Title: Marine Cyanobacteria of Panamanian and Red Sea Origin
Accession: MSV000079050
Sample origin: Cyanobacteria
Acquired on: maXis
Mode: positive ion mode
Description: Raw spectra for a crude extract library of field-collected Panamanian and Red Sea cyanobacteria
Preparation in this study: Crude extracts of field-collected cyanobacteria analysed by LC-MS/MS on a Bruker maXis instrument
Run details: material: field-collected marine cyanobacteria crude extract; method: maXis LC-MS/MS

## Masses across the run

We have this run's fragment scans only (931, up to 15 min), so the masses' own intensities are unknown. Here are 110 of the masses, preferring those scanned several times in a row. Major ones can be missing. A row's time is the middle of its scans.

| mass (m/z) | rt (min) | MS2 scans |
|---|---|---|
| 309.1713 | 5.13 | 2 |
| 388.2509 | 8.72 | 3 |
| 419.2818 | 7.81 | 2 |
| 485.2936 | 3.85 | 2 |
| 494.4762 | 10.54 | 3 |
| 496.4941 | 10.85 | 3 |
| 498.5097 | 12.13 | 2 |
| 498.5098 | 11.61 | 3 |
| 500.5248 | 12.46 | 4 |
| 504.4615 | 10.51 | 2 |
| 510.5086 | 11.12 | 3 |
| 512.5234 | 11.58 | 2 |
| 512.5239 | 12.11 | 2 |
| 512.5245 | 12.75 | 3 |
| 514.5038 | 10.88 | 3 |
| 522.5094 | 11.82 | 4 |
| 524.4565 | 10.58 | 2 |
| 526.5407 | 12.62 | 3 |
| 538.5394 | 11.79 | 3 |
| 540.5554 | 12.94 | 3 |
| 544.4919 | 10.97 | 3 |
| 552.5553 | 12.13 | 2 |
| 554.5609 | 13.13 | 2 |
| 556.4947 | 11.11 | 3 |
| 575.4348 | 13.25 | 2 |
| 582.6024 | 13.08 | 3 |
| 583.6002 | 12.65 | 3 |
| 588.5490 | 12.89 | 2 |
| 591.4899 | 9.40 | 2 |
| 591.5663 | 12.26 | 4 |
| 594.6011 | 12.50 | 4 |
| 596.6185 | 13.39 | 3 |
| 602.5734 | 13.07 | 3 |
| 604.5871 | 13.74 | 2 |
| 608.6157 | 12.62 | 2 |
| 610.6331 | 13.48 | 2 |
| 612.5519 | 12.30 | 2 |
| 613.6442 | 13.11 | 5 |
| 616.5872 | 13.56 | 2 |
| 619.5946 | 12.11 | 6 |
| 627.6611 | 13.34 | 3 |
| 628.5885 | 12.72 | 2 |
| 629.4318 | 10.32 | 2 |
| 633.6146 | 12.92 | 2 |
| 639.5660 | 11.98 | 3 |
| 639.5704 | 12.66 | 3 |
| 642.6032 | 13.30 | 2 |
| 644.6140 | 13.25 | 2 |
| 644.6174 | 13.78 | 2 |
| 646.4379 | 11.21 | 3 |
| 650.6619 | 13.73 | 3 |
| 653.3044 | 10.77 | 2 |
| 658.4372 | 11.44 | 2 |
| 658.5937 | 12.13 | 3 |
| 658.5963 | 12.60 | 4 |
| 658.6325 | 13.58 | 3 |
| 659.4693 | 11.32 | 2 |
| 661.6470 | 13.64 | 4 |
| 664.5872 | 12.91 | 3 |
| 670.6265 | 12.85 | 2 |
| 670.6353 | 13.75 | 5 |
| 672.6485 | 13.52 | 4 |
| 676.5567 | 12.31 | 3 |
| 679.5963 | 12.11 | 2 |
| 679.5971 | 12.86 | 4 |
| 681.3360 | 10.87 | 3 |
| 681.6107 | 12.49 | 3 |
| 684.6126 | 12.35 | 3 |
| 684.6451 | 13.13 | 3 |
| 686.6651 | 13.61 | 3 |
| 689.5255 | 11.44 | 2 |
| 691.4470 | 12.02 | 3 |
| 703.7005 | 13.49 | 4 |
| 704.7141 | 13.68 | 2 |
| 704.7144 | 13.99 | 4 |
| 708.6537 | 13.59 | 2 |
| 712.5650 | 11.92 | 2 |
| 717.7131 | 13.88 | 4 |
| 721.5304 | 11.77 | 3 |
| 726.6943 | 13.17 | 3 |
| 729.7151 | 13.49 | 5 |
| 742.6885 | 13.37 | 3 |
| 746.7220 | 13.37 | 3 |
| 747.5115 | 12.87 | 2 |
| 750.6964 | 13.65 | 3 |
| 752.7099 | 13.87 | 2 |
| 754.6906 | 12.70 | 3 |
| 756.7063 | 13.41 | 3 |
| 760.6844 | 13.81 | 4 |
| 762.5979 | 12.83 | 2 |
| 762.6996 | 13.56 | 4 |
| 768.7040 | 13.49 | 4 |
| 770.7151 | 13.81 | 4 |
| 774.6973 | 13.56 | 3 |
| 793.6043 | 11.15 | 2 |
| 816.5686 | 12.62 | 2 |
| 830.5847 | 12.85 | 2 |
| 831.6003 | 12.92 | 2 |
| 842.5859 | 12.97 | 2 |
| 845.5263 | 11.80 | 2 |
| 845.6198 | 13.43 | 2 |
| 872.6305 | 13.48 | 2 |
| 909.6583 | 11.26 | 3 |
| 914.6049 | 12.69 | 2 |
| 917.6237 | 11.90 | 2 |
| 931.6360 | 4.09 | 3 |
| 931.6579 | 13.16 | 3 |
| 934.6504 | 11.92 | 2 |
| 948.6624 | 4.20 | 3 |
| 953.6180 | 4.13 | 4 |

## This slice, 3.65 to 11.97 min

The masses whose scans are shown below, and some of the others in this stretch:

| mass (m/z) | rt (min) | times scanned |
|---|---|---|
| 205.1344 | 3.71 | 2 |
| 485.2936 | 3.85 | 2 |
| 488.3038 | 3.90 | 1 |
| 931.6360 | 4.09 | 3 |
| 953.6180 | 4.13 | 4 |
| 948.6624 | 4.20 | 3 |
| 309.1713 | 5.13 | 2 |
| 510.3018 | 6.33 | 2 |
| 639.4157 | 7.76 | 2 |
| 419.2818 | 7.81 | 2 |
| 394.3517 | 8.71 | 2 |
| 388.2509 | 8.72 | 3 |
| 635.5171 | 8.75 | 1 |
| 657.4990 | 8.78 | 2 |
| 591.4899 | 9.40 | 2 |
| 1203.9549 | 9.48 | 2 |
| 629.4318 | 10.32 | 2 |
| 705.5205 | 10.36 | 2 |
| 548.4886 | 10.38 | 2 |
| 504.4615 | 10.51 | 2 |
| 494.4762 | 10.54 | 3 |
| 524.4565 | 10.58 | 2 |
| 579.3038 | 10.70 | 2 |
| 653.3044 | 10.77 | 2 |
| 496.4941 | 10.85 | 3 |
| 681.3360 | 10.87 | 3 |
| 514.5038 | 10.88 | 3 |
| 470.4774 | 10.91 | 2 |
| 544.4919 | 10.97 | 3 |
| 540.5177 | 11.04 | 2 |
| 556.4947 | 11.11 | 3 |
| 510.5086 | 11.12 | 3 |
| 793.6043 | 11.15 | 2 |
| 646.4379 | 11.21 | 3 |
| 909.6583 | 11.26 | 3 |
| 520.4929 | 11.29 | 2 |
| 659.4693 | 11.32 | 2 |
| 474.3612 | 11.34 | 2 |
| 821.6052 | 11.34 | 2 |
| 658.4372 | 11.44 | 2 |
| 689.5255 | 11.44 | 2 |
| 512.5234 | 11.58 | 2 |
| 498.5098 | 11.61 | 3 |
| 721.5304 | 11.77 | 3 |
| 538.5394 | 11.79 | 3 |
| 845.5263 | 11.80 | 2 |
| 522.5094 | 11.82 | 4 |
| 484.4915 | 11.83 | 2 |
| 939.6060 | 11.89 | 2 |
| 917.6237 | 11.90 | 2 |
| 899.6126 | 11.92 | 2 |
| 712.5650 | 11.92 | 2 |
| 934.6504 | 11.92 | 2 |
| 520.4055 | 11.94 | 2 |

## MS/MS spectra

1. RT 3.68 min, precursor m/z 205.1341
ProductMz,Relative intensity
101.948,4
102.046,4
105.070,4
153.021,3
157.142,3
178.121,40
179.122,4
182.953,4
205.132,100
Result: Ion formula probably C12H17N2O+. Confidence 0.89. Likely class: Indoles and derivatives. A better scan would help confirm this.
Peak assignments: 105.070 C8H9+ (loss of C4H8N2O); 178.121 C11H16NO+ (loss of HCN); 205.132 precursor
Candidates for C12H16N2O [M+H]+, with the chance of each: Dimethyltryptamine-N-oxide, C[N+](C)([O-])CCc1c[nH]c2ccccc12: 23%; something else: 77%

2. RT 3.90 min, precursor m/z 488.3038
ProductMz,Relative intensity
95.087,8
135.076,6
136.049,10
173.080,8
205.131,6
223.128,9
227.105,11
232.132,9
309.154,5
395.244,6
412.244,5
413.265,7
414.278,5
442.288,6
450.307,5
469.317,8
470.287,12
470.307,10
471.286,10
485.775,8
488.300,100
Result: Ion formula probably C26H43NNaO6+. A better scan would help confirm this. Confidence 0.87.
Peak assignments: 95.087 C7H11+; 413.265 C24H38NaO4+ (loss of C2H5NO2); 442.288 C25H41NNaO4+ (loss of CH2O2); 470.287 C26H41NNaO5+ (loss of H2O); 488.300 precursor

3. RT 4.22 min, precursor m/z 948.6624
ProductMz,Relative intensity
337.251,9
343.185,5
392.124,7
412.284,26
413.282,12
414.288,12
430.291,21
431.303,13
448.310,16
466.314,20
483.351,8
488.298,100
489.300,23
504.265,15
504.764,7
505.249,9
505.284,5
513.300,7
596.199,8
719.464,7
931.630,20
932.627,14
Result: Tentatively glycocholic acid, CC(CCC(=O)NCC(=O)O)C1CCC2C3C(O)CC4CC(O)CCC4(C)C3CC(O)C12C or a related isomer (C26H43NO6, [2M+NH4]+). This ion alone may not settle the call. Confidence 0.64.
Peak assignments: 343.185 C16H27N2O6+; 448.310 C26H42NO5+; 719.464 C36H67N2O12+; 931.630 C52H87N2O12+ (loss of NH3); 932.627 C51H86N3O12+ (loss of CH4)

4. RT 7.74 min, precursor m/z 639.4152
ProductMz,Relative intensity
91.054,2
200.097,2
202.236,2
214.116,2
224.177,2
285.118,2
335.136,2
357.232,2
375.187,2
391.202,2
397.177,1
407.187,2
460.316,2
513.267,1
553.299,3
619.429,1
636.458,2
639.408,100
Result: Tentatively Nonoxynol-9, CCCCCCCCCc1ccc(OCCOCCOCCOCCOCCOCCOCCOCCOCCO)cc1 (C33H60O10, [M+Na]+). This ion alone may not settle the call. Confidence 0.53.
Peak assignments: 91.054 C7H7+; 285.118 C10H21O9+; 335.136 C14H23O9+; 513.267 C24H42NaO10+ (loss of C9H18); 553.299 C27H46NaO10+ (loss of C6H14); 639.408 precursor

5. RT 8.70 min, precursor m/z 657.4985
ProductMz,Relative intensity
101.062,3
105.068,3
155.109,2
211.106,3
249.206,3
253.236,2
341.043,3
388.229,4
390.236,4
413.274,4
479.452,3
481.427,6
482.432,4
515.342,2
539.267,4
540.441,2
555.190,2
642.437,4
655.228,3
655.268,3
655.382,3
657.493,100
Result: Ion formula probably C35H70NaO9+. This ion alone may not settle the call.

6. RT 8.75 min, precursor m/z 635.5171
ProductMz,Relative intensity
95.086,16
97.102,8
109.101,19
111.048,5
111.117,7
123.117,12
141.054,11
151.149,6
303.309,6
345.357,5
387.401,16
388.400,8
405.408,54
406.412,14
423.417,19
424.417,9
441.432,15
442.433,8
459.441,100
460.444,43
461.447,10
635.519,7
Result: C35H71O9+; most likely C35H70O9 as [M+H]+. No structure assigned. Confidence 0.84.
Peak assignments: 95.086 C7H11+; 97.102 C7H13+; 109.101 C8H13+; 111.117 C8H15+; 123.117 C9H15+; 141.054 C7H9O3+; 151.149 C11H19+; 423.417 C28H55O2+; 441.432 C28H57O3+ (loss of C7H14O6); 459.441 C28H59O4+ (loss of C7H12O5)

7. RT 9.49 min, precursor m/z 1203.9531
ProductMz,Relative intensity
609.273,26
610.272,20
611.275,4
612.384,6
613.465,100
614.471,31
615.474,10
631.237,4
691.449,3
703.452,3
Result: Ion formula probably C66H132NaO16+. This ion alone may not settle the call. Much of the strong signal is not assigned to this ion.

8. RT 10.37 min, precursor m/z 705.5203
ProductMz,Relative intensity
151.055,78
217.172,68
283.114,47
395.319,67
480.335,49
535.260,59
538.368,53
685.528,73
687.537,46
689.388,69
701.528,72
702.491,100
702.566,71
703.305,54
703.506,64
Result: Ion formula probably C36H74NaO11+. This ion alone may not settle the call.

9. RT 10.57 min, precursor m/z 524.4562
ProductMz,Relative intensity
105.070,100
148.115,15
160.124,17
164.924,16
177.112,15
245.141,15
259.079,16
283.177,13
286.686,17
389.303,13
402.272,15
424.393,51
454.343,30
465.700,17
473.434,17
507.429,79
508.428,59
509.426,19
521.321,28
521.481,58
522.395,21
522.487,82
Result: Composition C28H62NO7+; not identified further. A better scan would help confirm this.

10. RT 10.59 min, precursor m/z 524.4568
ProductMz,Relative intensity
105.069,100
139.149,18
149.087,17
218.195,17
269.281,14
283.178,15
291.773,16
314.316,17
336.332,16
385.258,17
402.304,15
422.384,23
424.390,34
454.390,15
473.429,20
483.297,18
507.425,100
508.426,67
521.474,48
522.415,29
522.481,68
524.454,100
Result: Ion formula probably C28H62NO7+. A better scan would help confirm this.

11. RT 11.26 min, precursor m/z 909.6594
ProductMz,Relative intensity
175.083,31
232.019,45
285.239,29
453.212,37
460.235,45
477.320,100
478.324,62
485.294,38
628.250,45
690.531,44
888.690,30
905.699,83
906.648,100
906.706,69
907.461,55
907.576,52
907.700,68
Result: Ion formula probably C52H93O12+. This ion alone may not settle the call.

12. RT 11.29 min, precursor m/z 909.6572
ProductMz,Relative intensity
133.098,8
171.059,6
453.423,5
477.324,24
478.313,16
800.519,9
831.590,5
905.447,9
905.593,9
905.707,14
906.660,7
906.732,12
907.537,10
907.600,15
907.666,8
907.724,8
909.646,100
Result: Ion formula probably C52H93O12+. This ion alone may not settle the call.

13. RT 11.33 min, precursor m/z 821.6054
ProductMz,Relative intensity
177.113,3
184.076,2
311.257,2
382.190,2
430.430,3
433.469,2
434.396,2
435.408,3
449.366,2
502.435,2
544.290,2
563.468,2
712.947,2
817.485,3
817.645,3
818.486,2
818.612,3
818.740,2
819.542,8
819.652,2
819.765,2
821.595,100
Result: Ion formula probably C46H87NaO8P+. This ion alone may not settle the call.

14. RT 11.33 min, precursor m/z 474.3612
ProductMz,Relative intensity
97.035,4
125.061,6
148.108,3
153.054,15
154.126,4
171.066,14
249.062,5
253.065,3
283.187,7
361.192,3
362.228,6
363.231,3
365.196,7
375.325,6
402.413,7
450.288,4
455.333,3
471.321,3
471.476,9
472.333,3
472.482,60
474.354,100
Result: Ion formula probably C29H48NO4+. A better scan would help confirm this.

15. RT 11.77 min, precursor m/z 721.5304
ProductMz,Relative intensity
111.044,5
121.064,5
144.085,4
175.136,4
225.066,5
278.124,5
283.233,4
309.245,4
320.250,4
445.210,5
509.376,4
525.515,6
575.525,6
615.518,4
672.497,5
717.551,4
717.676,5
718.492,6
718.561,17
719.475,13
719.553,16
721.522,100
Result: Ion formula probably C40H74NaO9+. This ion alone may not settle the call.

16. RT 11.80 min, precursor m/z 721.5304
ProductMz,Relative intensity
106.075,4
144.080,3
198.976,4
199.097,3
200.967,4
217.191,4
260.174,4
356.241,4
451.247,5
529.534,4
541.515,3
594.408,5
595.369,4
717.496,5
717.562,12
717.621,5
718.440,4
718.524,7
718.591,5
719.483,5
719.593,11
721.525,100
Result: Ion formula probably C40H74NaO9+. This ion alone may not settle the call.

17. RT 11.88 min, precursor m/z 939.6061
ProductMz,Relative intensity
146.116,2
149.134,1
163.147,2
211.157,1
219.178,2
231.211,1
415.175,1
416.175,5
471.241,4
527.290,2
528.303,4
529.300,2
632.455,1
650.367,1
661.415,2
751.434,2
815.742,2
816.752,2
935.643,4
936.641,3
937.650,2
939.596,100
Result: C56H84NaO10+; most likely C56H84O10 as [M+Na]+. No structure assigned. A better scan would help confirm this. Confidence 0.75.
Peak assignments: 149.134 C11H17+; 231.211 C17H27+; 527.290 C27H43O10+; 939.596 precursor
Candidates for C56H84O10 [M+Na]+, with the chance of each: CC(C)(C)c1cc(CCC(=O)OCC(CO)(COC(=O)CCc2cc(C(C)(C)C)c(O)c(C(C)(C)C)c2)COC(=O)CCc2cc(C(C)(C)C)c(O)c(C(C)(C)C)c2)cc(C(C)(C)C)c1O: 31%; COCC(COC(=O)CCc1cc(C(C)C)c(O)c(C(C)(C)C)c1)(COC(=O)CCc1cc(C(C)(C)C)c(O)c(C(C)(C)C)c1)COC(=O)CCc1cc(C(C)(C)C)c(O)c(C(C)(C)C)c1: 5%; something else: 64%

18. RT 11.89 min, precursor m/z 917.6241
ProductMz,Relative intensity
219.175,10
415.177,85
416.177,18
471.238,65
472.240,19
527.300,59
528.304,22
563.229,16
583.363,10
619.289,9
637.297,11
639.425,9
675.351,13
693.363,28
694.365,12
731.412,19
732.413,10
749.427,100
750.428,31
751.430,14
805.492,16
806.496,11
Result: Elutes with scan 17, and the two masses fit one molecule, C56H84O10, as [M+Na]+ there and [M+H]+ here. Tentatively CC(C)(C)c1cc(CCC(=O)OCC(CO)(COC(=O)CCc2cc(C(C)(C)C)c(O)c(C(C)(C)C)c2)COC(=O)CCc2cc(C(C)(C)C)c(O)c(C(C)(C)C)c2)cc(C(C)(C)C)c1O (C56H84O10, [M+H]+). Confidence 0.66.
Peak assignments: 219.175 C15H23O+; 415.177 C23H27O7+; 527.300 C31H43O7+; 563.229 C32H35O9+; 583.363 C35H51O7+; 619.289 C36H43O9+; 637.297 C36H45O10+; 639.425 C39H59O7+; 675.351 C40H51O9+; 693.363 C40H53O10+; 731.412 C44H59O9+ (loss of C12H26O); 749.427 C44H61O10+ (loss of C12H24); 805.492 C48H69O10+ (loss of C8H16)
Candidates for C56H84O10 [M+H]+, with the chance of each: CC(C)(C)c1cc(CCC(=O)OCC(CO)(COC(=O)CCc2cc(C(C)(C)C)c(O)c(C(C)(C)C)c2)COC(=O)CCc2cc(C(C)(C)C)c(O)c(C(C)(C)C)c2)cc(C(C)(C)C)c1O: 66%; something else: 34%

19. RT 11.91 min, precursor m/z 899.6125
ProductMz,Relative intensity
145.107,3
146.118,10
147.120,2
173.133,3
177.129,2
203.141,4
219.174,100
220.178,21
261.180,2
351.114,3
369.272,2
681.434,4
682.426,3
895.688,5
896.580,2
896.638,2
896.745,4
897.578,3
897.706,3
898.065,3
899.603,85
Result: Elutes with scan 18, and together they fit one molecule, C56H84O10, as [M+H]+ there and [M+H-H2O]+ here. That would make the ion C56H83O9+.
Peak assignments: 219.174 C15H23O+; 681.434 C41H61O8+; 899.603 precursor
Candidates for C56H84O10 [M+H-H2O]+, with the chance of each: CC(C)(C)c1cc(CCC(=O)OCC(CO)(COC(=O)CCc2cc(C(C)(C)C)c(O)c(C(C)(C)C)c2)COC(=O)CCc2cc(C(C)(C)C)c(O)c(C(C)(C)C)c2)cc(C(C)(C)C)c1O: 32%; something else: 68%

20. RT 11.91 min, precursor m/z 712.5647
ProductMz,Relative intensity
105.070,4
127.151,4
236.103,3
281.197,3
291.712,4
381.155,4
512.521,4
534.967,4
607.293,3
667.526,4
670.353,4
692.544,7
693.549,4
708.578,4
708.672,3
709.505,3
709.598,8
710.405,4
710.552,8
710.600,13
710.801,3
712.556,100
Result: Ion formula probably C41H76NO8+. The selected precursor is its M+2 isotope peak.

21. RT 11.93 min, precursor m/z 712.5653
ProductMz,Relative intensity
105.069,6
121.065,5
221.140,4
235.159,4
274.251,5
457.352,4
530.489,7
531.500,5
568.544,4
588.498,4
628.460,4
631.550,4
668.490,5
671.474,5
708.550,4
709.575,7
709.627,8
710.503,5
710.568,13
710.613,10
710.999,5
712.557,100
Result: Ion formula probably C41H76NO8+. The selected precursor is its M+2 isotope peak.

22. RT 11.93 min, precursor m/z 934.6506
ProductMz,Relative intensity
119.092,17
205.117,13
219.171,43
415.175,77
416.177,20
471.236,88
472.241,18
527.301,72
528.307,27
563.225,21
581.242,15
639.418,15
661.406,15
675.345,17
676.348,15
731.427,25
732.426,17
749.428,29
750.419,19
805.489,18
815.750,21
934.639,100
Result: Appears at about the same time as scan 18, and the two masses fit one molecule, C56H84O10, as [M+H]+ there and [M+NH4]+ here. The ion is then C56H88NO10+.
Peak assignments: 415.175 C23H27O7+; 527.301 C31H43O7+; 581.242 C32H37O10+; 639.418 C35H59O10+; 661.406 C41H57O7+; 749.428 C44H61O10+ (loss of C12H27N); 750.419 C43H60NO10+ (loss of C13H28); 805.489 C48H69O10+ (loss of C8H19N); 934.639 precursor

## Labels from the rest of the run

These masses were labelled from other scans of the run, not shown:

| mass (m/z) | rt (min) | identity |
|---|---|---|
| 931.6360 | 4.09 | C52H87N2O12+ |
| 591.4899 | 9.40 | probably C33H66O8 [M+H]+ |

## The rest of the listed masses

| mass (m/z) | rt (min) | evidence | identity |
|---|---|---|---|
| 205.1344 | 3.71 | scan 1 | tentatively C12H17N2O+ |
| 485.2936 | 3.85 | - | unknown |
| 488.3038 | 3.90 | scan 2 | tentatively C26H43NNaO6+ |
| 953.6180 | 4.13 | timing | probably [2M+Na]+ of the molecule that gives 948.6624 (tentatively glycocholic acid or an isomer) |
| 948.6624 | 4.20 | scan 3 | tentatively glycocholic acid or an isomer, C26H43NO6 [2M+NH4]+ |
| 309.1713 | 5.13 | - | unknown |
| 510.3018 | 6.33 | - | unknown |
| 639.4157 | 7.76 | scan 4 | tentatively Nonoxynol-9, C33H60O10 [M+Na]+, usually a lab contaminant |
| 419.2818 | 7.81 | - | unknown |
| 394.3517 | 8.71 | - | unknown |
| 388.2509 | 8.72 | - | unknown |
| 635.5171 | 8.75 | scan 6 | probably C35H70O9 [M+H]+ |
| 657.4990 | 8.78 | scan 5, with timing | probably [M+Na]+ of the molecule that gives 635.5171 (C35H70O9) |
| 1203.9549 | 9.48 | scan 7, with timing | probably [2M+Na]+ of the molecule that gives 591.4899 (C33H66O8) |
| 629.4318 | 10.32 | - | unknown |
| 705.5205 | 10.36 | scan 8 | tentatively C36H74NaO11+ |
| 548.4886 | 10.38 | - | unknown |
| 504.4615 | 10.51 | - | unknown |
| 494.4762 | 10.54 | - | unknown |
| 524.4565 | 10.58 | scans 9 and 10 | probably C28H62NO7+ |
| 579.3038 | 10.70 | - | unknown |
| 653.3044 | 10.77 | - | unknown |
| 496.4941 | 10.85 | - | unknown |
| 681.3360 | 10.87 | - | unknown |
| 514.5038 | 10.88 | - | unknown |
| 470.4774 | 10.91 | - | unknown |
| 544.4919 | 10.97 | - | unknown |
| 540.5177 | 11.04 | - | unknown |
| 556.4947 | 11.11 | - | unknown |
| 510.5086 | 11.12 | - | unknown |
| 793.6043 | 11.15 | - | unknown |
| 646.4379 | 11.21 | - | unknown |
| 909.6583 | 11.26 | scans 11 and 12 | tentatively C52H93O12+ |
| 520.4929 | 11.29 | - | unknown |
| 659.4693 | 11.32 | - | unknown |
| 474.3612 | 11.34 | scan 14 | tentatively C29H48NO4+ |
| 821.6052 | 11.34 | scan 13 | tentatively C46H87NaO8P+ |
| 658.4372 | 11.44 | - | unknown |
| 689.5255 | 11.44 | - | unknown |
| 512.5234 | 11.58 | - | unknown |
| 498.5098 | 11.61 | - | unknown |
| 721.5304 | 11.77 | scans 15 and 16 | tentatively C40H74NaO9+ |
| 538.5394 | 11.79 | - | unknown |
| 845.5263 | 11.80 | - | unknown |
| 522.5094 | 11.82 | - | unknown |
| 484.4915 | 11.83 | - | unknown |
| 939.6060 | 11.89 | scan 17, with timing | probably [M+Na]+ of the molecule that gives 917.6237 (C56H84O10), usually a lab contaminant |
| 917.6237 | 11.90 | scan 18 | tentatively CC(C)(C)c1cc(CCC(=O)OCC(CO)(COC(=O)CCc2cc(C(C)(C)C)c(O)c(C(C)(C)C)c2)COC(=O)CCc2cc(C(C)(C)C)c(O)c(C(C)(C)C)c2)cc(C(C)(C)C)c1O, C56H84O10 [M+H]+, usually a lab contaminant |
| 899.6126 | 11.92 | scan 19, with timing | probably [M+H-H2O]+ of the molecule that gives 917.6237 (C56H84O10), usually a lab contaminant |
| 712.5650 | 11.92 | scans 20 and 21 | perhaps an isotope peak of C41H76NO8+ |
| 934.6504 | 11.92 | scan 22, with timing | probably [M+NH4]+ of the molecule that gives 917.6237 (C56H84O10), usually a lab contaminant |
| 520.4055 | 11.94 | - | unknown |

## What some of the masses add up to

- At 4.20 min, 2 masses probably come from one molecule, tentatively glycocholic acid or an isomer (C26H43NO6): 948.6624 [2M+NH4]+ and 953.6180 [2M+Na]+.
- At 8.75 min, 2 masses probably come from one molecule, C35H70O9: 635.5171 [M+H]+ and 657.4990 [M+Na]+.
- At 9.40 min, 2 masses probably come from one molecule, C33H66O8: 591.4899 [M+H]+ and 1203.9549 [2M+Na]+.
- At 11.90 min, 4 masses probably come from one molecule, tentatively CC(C)(C)c1cc(CCC(=O)OCC(CO)(COC(=O)CCc2cc(C(C)(C)C)c(O)c(C(C)(C)C)c2)COC(=O)CCc2cc(C(C)(C)C)c(O)c(C(C)(C)C)c2)cc(C(C)(C)C)c1O (C56H84O10), usually a lab contaminant: 917.6237 [M+H]+, 939.6060 [M+Na]+, 934.6504 [M+NH4]+ and 899.6126 [M+H-H2O]+.